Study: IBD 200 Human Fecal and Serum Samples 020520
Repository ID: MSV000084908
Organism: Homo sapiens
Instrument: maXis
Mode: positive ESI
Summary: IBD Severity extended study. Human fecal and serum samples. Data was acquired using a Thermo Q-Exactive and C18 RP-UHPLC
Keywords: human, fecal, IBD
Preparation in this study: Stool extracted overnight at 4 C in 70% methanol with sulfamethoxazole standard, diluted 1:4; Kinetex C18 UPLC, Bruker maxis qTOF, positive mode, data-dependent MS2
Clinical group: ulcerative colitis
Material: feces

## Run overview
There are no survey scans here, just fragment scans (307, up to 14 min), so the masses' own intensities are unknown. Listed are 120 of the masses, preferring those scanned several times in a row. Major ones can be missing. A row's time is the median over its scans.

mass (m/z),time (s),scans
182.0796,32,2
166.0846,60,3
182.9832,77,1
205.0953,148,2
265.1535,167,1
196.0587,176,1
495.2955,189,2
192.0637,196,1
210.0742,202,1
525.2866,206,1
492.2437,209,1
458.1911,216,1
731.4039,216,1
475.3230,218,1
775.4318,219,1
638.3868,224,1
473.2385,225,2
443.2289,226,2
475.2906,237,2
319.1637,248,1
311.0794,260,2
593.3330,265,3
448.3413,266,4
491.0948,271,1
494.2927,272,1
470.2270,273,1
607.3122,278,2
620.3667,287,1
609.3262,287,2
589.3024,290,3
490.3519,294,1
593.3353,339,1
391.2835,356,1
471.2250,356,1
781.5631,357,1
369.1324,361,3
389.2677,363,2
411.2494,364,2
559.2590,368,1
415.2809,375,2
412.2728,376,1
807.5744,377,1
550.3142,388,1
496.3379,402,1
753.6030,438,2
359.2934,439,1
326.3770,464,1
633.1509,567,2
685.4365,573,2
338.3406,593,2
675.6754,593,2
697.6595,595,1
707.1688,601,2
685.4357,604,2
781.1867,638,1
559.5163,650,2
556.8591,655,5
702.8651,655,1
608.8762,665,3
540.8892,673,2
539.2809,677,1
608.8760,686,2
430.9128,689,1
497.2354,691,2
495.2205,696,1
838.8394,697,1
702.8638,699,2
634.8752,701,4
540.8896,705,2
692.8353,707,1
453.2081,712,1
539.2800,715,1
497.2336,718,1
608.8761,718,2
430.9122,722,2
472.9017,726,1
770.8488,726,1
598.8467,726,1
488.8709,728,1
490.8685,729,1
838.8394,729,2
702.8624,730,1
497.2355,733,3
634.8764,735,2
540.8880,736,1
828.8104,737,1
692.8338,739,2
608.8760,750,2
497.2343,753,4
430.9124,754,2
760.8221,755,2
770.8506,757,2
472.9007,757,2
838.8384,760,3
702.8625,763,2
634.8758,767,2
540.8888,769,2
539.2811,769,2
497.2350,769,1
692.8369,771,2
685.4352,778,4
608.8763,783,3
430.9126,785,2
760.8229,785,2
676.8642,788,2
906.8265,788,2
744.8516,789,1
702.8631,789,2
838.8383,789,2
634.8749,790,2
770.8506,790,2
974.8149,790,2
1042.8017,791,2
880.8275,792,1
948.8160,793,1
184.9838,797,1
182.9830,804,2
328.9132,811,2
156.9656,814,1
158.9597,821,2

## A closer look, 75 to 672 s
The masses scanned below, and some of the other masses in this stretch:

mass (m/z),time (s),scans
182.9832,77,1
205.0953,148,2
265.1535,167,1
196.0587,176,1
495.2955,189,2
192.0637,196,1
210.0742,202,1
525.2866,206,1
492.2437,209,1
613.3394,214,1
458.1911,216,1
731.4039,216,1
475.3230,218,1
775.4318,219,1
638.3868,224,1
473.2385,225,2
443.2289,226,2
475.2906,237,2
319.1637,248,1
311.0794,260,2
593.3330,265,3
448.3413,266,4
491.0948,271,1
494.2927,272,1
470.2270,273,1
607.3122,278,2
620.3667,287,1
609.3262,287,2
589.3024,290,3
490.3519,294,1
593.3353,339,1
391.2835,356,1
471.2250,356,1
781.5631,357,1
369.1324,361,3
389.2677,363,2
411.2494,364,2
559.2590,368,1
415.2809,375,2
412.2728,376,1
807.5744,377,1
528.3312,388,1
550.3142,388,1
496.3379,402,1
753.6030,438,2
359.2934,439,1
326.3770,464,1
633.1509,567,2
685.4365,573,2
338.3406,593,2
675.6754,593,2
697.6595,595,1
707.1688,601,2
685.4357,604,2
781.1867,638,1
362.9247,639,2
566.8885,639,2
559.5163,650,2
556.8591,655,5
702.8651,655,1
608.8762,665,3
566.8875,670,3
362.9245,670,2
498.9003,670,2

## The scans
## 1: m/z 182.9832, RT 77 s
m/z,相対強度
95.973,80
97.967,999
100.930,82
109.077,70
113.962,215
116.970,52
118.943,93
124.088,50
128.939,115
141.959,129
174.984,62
Reads as inorganic or metal-containing ion. Confidence 0.80.

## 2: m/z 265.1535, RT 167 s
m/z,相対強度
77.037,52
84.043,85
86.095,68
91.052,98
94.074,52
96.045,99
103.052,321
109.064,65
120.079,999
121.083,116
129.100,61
Tentatively Phenylalanylvaline, CC(C)C(NC(=O)C(N)Cc1ccccc1)C(=O)O or a related isomer (C14H20N2O3, [M+H]+). Confidence 0.65. Likely class: Carboxylic acids and derivatives.
Annotated peaks:
129.100 C6H13N2O+ (C8H8O2 lost)
120.079 C8H10N+ (C6H11NO3 lost)
109.064 C7H9O+ (C7H12N2O2 lost)
86.095 C5H12N+ (C9H9NO3 lost)
84.043 C4H6NO+ (C10H15NO2 lost)
77.037 C6H5+ (C8H16N2O3 lost)

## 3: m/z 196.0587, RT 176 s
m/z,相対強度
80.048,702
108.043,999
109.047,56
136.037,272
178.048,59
Likely N-Acetyl Mesalazine, CC(=O)Nc1ccc(O)c(C(=O)O)c1 (C9H9NO4, [M+H]+). Confidence 0.83.
Annotated peaks:
178.048 C9H8NO3+ (H2O lost)
136.037 C7H6NO2+ (C2H4O2 lost)
108.043 C6H6NO+ (C3H4O3 lost)
80.048 C5H6N+ (C4H4O4 lost)
Ranked candidates for C9H9NO4 [M+H]+:
N-Acetyl Mesalazine, CC(=O)Nc1ccc(O)c(C(=O)O)c1 (83%)
something else (17%)

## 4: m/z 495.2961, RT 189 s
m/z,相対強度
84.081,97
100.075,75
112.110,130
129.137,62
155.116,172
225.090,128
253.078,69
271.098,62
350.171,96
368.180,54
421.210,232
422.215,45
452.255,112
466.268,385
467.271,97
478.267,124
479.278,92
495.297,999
Candidate ion formulas, none certain: C25H43N4O4S+ 0.28; C28H39N4O4+ 0.23. Mass differences fit NH3 to 478.267. Low-mass fragments fit 129.137 C7H17N2+, 112.110 C7H14N+.

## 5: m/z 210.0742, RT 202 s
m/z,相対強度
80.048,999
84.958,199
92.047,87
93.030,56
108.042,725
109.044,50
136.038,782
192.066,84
Tentatively 2-hydroxy-5-(propanoylamino)benzoic acid, CCC(=O)Nc1ccc(O)c(C(=O)O)c1 (C10H11NO4, [M+H]+). Confidence 0.61.
Annotated peaks:
136.038 C7H6NO2+ (C3H6O2 lost)
108.042 C6H6NO+ (C4H6O3 lost)
80.048 C5H6N+ (C5H6O4 lost)
Ranked candidates for C10H11NO4 [M+H]+:
2-hydroxy-5-(propanoylamino)benzoic acid, CCC(=O)Nc1ccc(O)c(C(=O)O)c1 (61%)
something else (39%)

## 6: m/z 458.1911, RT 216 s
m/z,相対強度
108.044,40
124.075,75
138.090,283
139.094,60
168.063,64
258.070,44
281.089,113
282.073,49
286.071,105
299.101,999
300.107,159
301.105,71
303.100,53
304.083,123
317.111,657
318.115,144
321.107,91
Tentative composition C23H28N3O7+. Confidence 0.82.
Annotated peaks:
317.111 C16H17N2O5+ (C7H11NO2 lost)
303.100 C20H15O3+
299.101 C16H15N2O4+ (C7H13NO3 lost)
282.073 C16H12NO4+ (C7H16N2O3 lost)
281.089 C16H13N2O3+ (C7H15NO4 lost)
258.070 C9H12N3O6+
138.090 C8H12NO+
124.075 C7H10NO+
108.044 C6H6NO+

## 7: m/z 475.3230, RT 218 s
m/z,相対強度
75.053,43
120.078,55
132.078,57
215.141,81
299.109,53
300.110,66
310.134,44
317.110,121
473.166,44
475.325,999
The ion is C24H44N4NaO4+. Another ion of the same compound would help confirm this.

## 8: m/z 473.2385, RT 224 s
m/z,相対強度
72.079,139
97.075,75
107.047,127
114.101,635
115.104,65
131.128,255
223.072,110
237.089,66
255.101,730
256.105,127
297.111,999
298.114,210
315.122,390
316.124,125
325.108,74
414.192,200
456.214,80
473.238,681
Low-mass fragments fit 131.128 C5H15N4+, 114.101 C5H12N3+, 97.075 C5H9N2+, 72.079 C4H10N+.

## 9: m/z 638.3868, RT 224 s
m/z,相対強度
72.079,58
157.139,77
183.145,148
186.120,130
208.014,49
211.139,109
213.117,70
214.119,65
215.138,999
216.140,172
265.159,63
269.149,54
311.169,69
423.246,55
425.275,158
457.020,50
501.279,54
C30H52N7O8+; most likely C30H51N7O8 as [M+H]+. No structure assigned. Confidence 0.89. Likely class: Polypeptides.
Annotated peaks:
425.275 C26H37N2O3+
311.169 C14H23N4O4+
269.149 C14H17N6+
265.159 C8H21N6O4+
215.138 C10H19N2O3+
213.117 C5H17N4O5+
211.139 C6H19N4O4+

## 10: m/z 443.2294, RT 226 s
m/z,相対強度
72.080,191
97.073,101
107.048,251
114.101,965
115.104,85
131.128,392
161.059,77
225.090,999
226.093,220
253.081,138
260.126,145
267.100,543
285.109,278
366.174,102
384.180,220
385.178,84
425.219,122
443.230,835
Low-mass fragments fit 131.128 C5H15N4+, 72.080 C4H10N+.

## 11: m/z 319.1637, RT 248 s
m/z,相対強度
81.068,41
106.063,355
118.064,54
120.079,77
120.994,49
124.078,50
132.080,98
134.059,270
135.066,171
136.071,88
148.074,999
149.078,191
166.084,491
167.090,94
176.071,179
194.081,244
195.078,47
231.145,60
C17H23N2O4+; most likely C17H22N2O4 as [M+H]+. No structure assigned. Confidence 0.87.
Annotated peaks:
195.078 C14H11O+
166.084 C9H12NO2+ (C8H11NO2 lost)
148.074 C9H10NO+ (C8H13NO3 lost)
135.066 C8H9NO+•
134.059 C8H8NO+ (C9H15NO3 lost)
132.080 C9H10N+ (C8H13NO4 lost)
120.079 C8H10N+ (C9H13NO4 lost)
118.064 C8H8N+
106.063 C7H8N+
81.068 C6H9+

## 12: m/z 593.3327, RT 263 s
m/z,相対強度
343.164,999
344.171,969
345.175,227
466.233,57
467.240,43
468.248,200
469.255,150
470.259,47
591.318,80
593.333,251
C33H45N4O6+; most likely C33H44N4O6 as [M+H]+. No structure assigned. Confidence 0.88. Likely class: Tetrapyrroles and derivatives.
Annotated peaks:
593.333 C33H45N4O6+ (precursor)
469.255 C28H37O6+ (C5H8N4 lost)
468.248 C31H34NO3+
467.240 C28H35O6+ (C5H10N4 lost)
466.233 C31H32NO3+
344.171 C22H22N3O+
Ranked candidates for C33H44N4O6 [M+H]+:
CCC1=C(C)C(=O)NC1CC1=NC(=Cc2[nH]c(CC3NC(=O)C(CC)C3C)c(C)c2CCC(=O)O)C(CCC(=O)O)=C1C (in silico) (12%)
CCC=C(C)C(Cc1[nH]c(C=C2N=C(CC3NC(=O)C(C)=C3CC)C(C)=C2CCC(=O)O)c(CCC(=O)O)c1C)NC=O (4%)
something else (84%)

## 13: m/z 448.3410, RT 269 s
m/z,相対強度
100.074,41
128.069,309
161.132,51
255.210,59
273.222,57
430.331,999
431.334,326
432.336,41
The ion is C27H46NO4+.

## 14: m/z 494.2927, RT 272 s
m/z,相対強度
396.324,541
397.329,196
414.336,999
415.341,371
Tentative composition C27H44NO5S+. Another ion of the same compound would help confirm this.

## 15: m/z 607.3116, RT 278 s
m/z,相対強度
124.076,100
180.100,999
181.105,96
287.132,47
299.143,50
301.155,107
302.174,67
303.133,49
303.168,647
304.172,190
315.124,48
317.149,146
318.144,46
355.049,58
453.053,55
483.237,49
C33H43N4O7+; most likely C33H42N4O7 as [M+H]+. No structure assigned. Confidence 0.88.
Annotated peaks:
303.168 C17H23N2O3+
303.133 C16H19N2O4+
301.155 C22H21O+
287.132 C11H19N4O5+
180.100 C10H14NO2+

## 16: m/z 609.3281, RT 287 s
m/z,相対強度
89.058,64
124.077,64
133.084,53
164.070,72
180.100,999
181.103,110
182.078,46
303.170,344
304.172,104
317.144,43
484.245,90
C33H45N4O7+; most likely C33H44N4O7 as [M+H]+. No structure assigned. Confidence 0.85. Likely class: Tetrapyrroles and derivatives.
Annotated peaks:
484.245 C31H34NO4+
303.170 C22H23O+
182.078 C9H12NO3+
180.100 C10H14NO2+
164.070 C9H10NO2+

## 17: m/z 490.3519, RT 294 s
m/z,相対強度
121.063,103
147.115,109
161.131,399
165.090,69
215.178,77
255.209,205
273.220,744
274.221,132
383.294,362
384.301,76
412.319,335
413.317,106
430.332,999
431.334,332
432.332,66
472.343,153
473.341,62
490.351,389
C29H48NO5+; most likely C29H47NO5 as [M+H]+. No structure assigned.

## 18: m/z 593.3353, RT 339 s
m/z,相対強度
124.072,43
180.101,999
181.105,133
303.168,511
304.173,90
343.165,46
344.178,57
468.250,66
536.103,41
Tentatively Urobilinogen, CCC1=C(C)C(Cc2[nH]c(Cc3[nH]c(CC4NC(=O)C(C)=C4CC)c(C)c3CCC(=O)O)c(CCC(=O)O)c2C)NC1=O (C33H44N4O6, [M+H]+). Confidence 0.64. Likely class: Tetrapyrroles and derivatives.
Annotated peaks:
468.250 C31H34NO3+
344.178 C15H26N3O6+
343.165 C24H23O2+
303.168 C17H23N2O3+
180.101 C10H14NO2+
Ranked candidates for C33H44N4O6 [M+H]+:
Urobilinogen, CCC1=C(C)C(Cc2[nH]c(Cc3[nH]c(CC4NC(=O)C(C)=C4CC)c(C)c3CCC(=O)O)c(CCC(=O)O)c2C)NC1=O (64%)
CCC1=C(C)C(Cc2[nH]c(Cc3[nH]c(CC4NC(=O)C(CC)=C4C)c(C)c3CCC(=O)O)c(CCC(=O)O)c2C)NC1=O (6%)
something else (30%)

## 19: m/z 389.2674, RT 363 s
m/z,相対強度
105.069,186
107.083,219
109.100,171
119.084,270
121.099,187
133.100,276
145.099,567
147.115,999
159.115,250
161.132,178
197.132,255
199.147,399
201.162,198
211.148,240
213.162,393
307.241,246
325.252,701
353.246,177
Tentatively 3,12-Diketocholanic acid, CC(CCC(=O)O)C1CCC2C3CCC4CC(=O)CCC4(C)C3CC(=O)C12C (C24H36O4, [M+H]+). Confidence 0.68.
Annotated peaks:
353.246 C24H33O2+ (2 H2O lost)
307.241 C23H31+
213.162 C16H21+ (C8H16O4 lost)
201.162 C15H21+ (C9H16O4 lost)
199.147 C15H19+ (C9H18O4 lost)
197.132 C15H17+ (C9H20O4 lost)
161.132 C12H17+
159.115 C12H15+
147.115 C11H15+
145.099 C11H13+
133.100 C10H13+
121.099 C9H13+
119.084 C9H11+
109.100 C8H13+
107.083 C8H11+
105.069 C8H9+
Ranked candidates for C24H36O4 [M+H]+:
3,12-Diketocholanic acid, CC(CCC(=O)O)C1CCC2C3CCC4CC(=O)CCC4(C)C3CC(=O)C12C (68%)
7,12-Dioxo-5beta-cholan-24-oic acid, CC(CCC(=O)O)C1CCC2C3C(=O)CC4CCCCC4(C)C3CC(=O)C12C (3%)
something else (29%)

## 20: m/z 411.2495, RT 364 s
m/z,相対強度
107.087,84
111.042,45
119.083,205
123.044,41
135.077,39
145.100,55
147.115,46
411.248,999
Appears at about the same time as scan 19, and together they fit one molecule, C24H36O4, as [M+H]+ there and [M+Na]+ here. So this ion is probably C24H36NaO4+.
Annotated peaks:
411.248 C24H36NaO4+ (precursor)
147.115 C11H15+
145.100 C11H13+
135.077 C7H12NaO+
119.083 C9H11+
111.042 C6H7O2+

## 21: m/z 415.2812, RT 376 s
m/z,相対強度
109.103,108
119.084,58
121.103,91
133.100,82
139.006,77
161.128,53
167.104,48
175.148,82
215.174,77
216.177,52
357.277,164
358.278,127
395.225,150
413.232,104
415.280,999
Tentatively Deoxycholic acid, CC(CCC(=O)O)C1CCC2C3CCC4CC(O)CCC4(C)C3CC(O)C12C or a related isomer (C24H40O4, [M+Na]+).

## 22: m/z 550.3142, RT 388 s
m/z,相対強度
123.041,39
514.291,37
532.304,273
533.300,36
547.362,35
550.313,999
Candidate ion formulas, none certain: C24H49NNaO11+ 0.28; C28H49NNaO6S+ 0.11. Mass differences fit 2 H2O to 514.291.

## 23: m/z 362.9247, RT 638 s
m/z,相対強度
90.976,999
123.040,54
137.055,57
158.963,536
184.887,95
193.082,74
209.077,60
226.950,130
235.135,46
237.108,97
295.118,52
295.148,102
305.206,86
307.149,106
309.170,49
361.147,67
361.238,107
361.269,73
Reads as salt cluster ion. Confidence 0.80.

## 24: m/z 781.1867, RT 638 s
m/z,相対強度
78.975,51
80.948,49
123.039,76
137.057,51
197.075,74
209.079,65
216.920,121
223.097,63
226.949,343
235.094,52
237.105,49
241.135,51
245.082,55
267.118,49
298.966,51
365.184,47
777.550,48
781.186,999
Reads as siloxane background ion. A better scan would help confirm this. Confidence 0.93.

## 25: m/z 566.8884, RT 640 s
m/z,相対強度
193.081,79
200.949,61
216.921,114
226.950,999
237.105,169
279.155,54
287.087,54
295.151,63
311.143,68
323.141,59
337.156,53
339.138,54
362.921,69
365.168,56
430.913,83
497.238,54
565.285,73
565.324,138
Reads as salt cluster ion. A better scan would help confirm this. Confidence 0.53.

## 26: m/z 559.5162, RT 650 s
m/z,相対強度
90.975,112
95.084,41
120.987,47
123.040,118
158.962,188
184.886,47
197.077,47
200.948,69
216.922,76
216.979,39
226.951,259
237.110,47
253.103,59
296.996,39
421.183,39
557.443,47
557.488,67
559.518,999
Reads as inorganic or metal-containing ion. A better scan would help confirm this. Confidence 0.78.

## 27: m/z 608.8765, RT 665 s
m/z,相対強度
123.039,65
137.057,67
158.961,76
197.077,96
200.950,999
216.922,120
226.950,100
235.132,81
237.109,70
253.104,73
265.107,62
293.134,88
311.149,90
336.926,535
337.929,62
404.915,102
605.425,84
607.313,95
Reads as inorganic or metal-containing ion. A better scan would help confirm this. Confidence 0.67.

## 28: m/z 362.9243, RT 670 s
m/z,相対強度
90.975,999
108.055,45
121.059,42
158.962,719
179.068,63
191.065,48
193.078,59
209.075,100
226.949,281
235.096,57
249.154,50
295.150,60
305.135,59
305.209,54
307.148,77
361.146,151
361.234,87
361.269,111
Reads as salt cluster ion. Confidence 0.80.

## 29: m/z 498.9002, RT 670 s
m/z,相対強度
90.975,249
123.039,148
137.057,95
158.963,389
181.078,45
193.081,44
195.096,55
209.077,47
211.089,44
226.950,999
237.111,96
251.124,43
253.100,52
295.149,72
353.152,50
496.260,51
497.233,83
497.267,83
Reads as salt cluster ion. Confidence 0.64.

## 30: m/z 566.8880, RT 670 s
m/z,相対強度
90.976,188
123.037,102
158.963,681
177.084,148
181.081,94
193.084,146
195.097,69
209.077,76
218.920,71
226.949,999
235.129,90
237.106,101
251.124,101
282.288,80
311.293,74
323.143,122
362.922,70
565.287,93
Reads as salt cluster ion. A better scan would help confirm this. Confidence 0.72.

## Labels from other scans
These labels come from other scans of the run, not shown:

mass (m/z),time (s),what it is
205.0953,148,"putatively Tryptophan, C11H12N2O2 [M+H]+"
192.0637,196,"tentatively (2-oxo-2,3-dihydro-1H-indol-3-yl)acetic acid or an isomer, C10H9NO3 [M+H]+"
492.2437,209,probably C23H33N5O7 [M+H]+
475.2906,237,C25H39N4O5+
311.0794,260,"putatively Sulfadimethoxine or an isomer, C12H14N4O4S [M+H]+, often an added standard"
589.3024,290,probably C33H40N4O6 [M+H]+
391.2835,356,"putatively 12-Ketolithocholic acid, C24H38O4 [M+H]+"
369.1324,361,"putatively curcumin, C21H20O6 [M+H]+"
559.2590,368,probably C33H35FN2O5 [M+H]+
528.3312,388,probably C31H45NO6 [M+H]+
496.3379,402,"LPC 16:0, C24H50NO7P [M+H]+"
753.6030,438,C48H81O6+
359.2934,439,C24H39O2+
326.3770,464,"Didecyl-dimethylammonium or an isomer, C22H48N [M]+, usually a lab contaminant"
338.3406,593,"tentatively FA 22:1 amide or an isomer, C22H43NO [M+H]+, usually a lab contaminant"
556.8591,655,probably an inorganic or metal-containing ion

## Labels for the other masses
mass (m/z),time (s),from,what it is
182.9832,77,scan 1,probably an inorganic or metal-containing ion
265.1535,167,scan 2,"tentatively Phenylalanylvaline or an isomer, C14H20N2O3 [M+H]+"
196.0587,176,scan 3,"likely N-Acetyl Mesalazine, C9H9NO4 [M+H]+"
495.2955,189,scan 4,no label
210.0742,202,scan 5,"tentatively 2-hydroxy-5-(propanoylamino)benzoic acid, C10H11NO4 [M+H]+"
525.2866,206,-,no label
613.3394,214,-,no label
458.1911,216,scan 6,tentatively C23H28N3O7+
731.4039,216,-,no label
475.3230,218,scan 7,probably C24H44N4NaO4+
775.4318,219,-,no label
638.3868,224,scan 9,probably C30H51N7O8 [M+H]+
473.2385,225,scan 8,no label
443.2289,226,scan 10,no label
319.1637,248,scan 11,probably C17H22N2O4 [M+H]+
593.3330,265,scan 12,probably C33H44N4O6 [M+H]+
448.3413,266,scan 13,probably C27H46NO4+
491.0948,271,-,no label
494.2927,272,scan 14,tentatively C27H44NO5S+
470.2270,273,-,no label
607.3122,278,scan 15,probably C33H42N4O7 [M+H]+
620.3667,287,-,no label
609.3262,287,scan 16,probably C33H44N4O7 [M+H]+
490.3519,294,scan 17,probably C29H47NO5 [M+H]+
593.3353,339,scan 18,"tentatively Urobilinogen, C33H44N4O6 [M+H]+"
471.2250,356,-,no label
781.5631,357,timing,probably [2M+H]+ of the molecule that gives 391.2835 (putatively 12-Ketolithocholic acid)
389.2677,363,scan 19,"tentatively 3,12-Diketocholanic acid, C24H36O4 [M+H]+"
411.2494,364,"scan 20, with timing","probably [M+Na]+ of the molecule that gives 389.2677 (tentatively 3,12-Diketocholanic acid)"
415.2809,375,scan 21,"tentatively Deoxycholic acid or an isomer, C24H40O4 [M+Na]+"
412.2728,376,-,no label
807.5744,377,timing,probably [2M+Na]+ of the molecule that gives 415.2809 (tentatively Deoxycholic acid or an isomer)
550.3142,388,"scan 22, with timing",probably [M+Na]+ of the molecule that gives 528.3312 (C31H45NO6)
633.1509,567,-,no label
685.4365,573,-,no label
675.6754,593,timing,"probably [2M+H]+ of the molecule that gives 338.3406 (tentatively FA 22:1 amide or an isomer), usually a lab contaminant"
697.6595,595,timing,"probably [2M+Na]+ of the molecule that gives 338.3406 (tentatively FA 22:1 amide or an isomer), usually a lab contaminant"
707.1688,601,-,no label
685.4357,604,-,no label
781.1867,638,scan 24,probably a siloxane background ion
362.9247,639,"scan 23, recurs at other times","probably a salt cluster ion (perhaps background, or a peak's tail)"
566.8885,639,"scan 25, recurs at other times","probably a salt cluster ion (perhaps background, or a peak's tail)"
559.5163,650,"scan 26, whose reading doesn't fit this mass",no label
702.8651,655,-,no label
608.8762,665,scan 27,probably an inorganic or metal-containing ion
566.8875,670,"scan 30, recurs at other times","probably a salt cluster ion (perhaps background, or a peak's tail)"
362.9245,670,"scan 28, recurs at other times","probably a salt cluster ion (perhaps background, or a peak's tail)"
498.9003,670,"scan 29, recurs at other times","probably a salt cluster ion (perhaps background, or a peak's tail)"

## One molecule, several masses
- At 356 s, 2 masses probably come from one molecule, putatively 12-Ketolithocholic acid (C24H38O4): 391.2835 [M+H]+ and 781.5631 [2M+H]+.
- At 363 s, 2 masses probably come from one molecule, tentatively 3,12-Diketocholanic acid (C24H36O4): 389.2677 [M+H]+ and 411.2494 [M+Na]+.
- At 375 s, 2 masses probably come from one molecule, tentatively Deoxycholic acid or an isomer (C24H40O4): 415.2809 [M+Na]+ and 807.5744 [2M+Na]+.
- At 388 s, 2 masses probably come from one molecule, C31H45NO6: 528.3312 [M+H]+ and 550.3142 [M+Na]+.
- At 593 s, 3 masses probably come from one molecule, tentatively FA 22:1 amide or an isomer (C22H43NO), usually a lab contaminant: 338.3406 [M+H]+, 675.6754 [2M+H]+ and 697.6595 [2M+Na]+.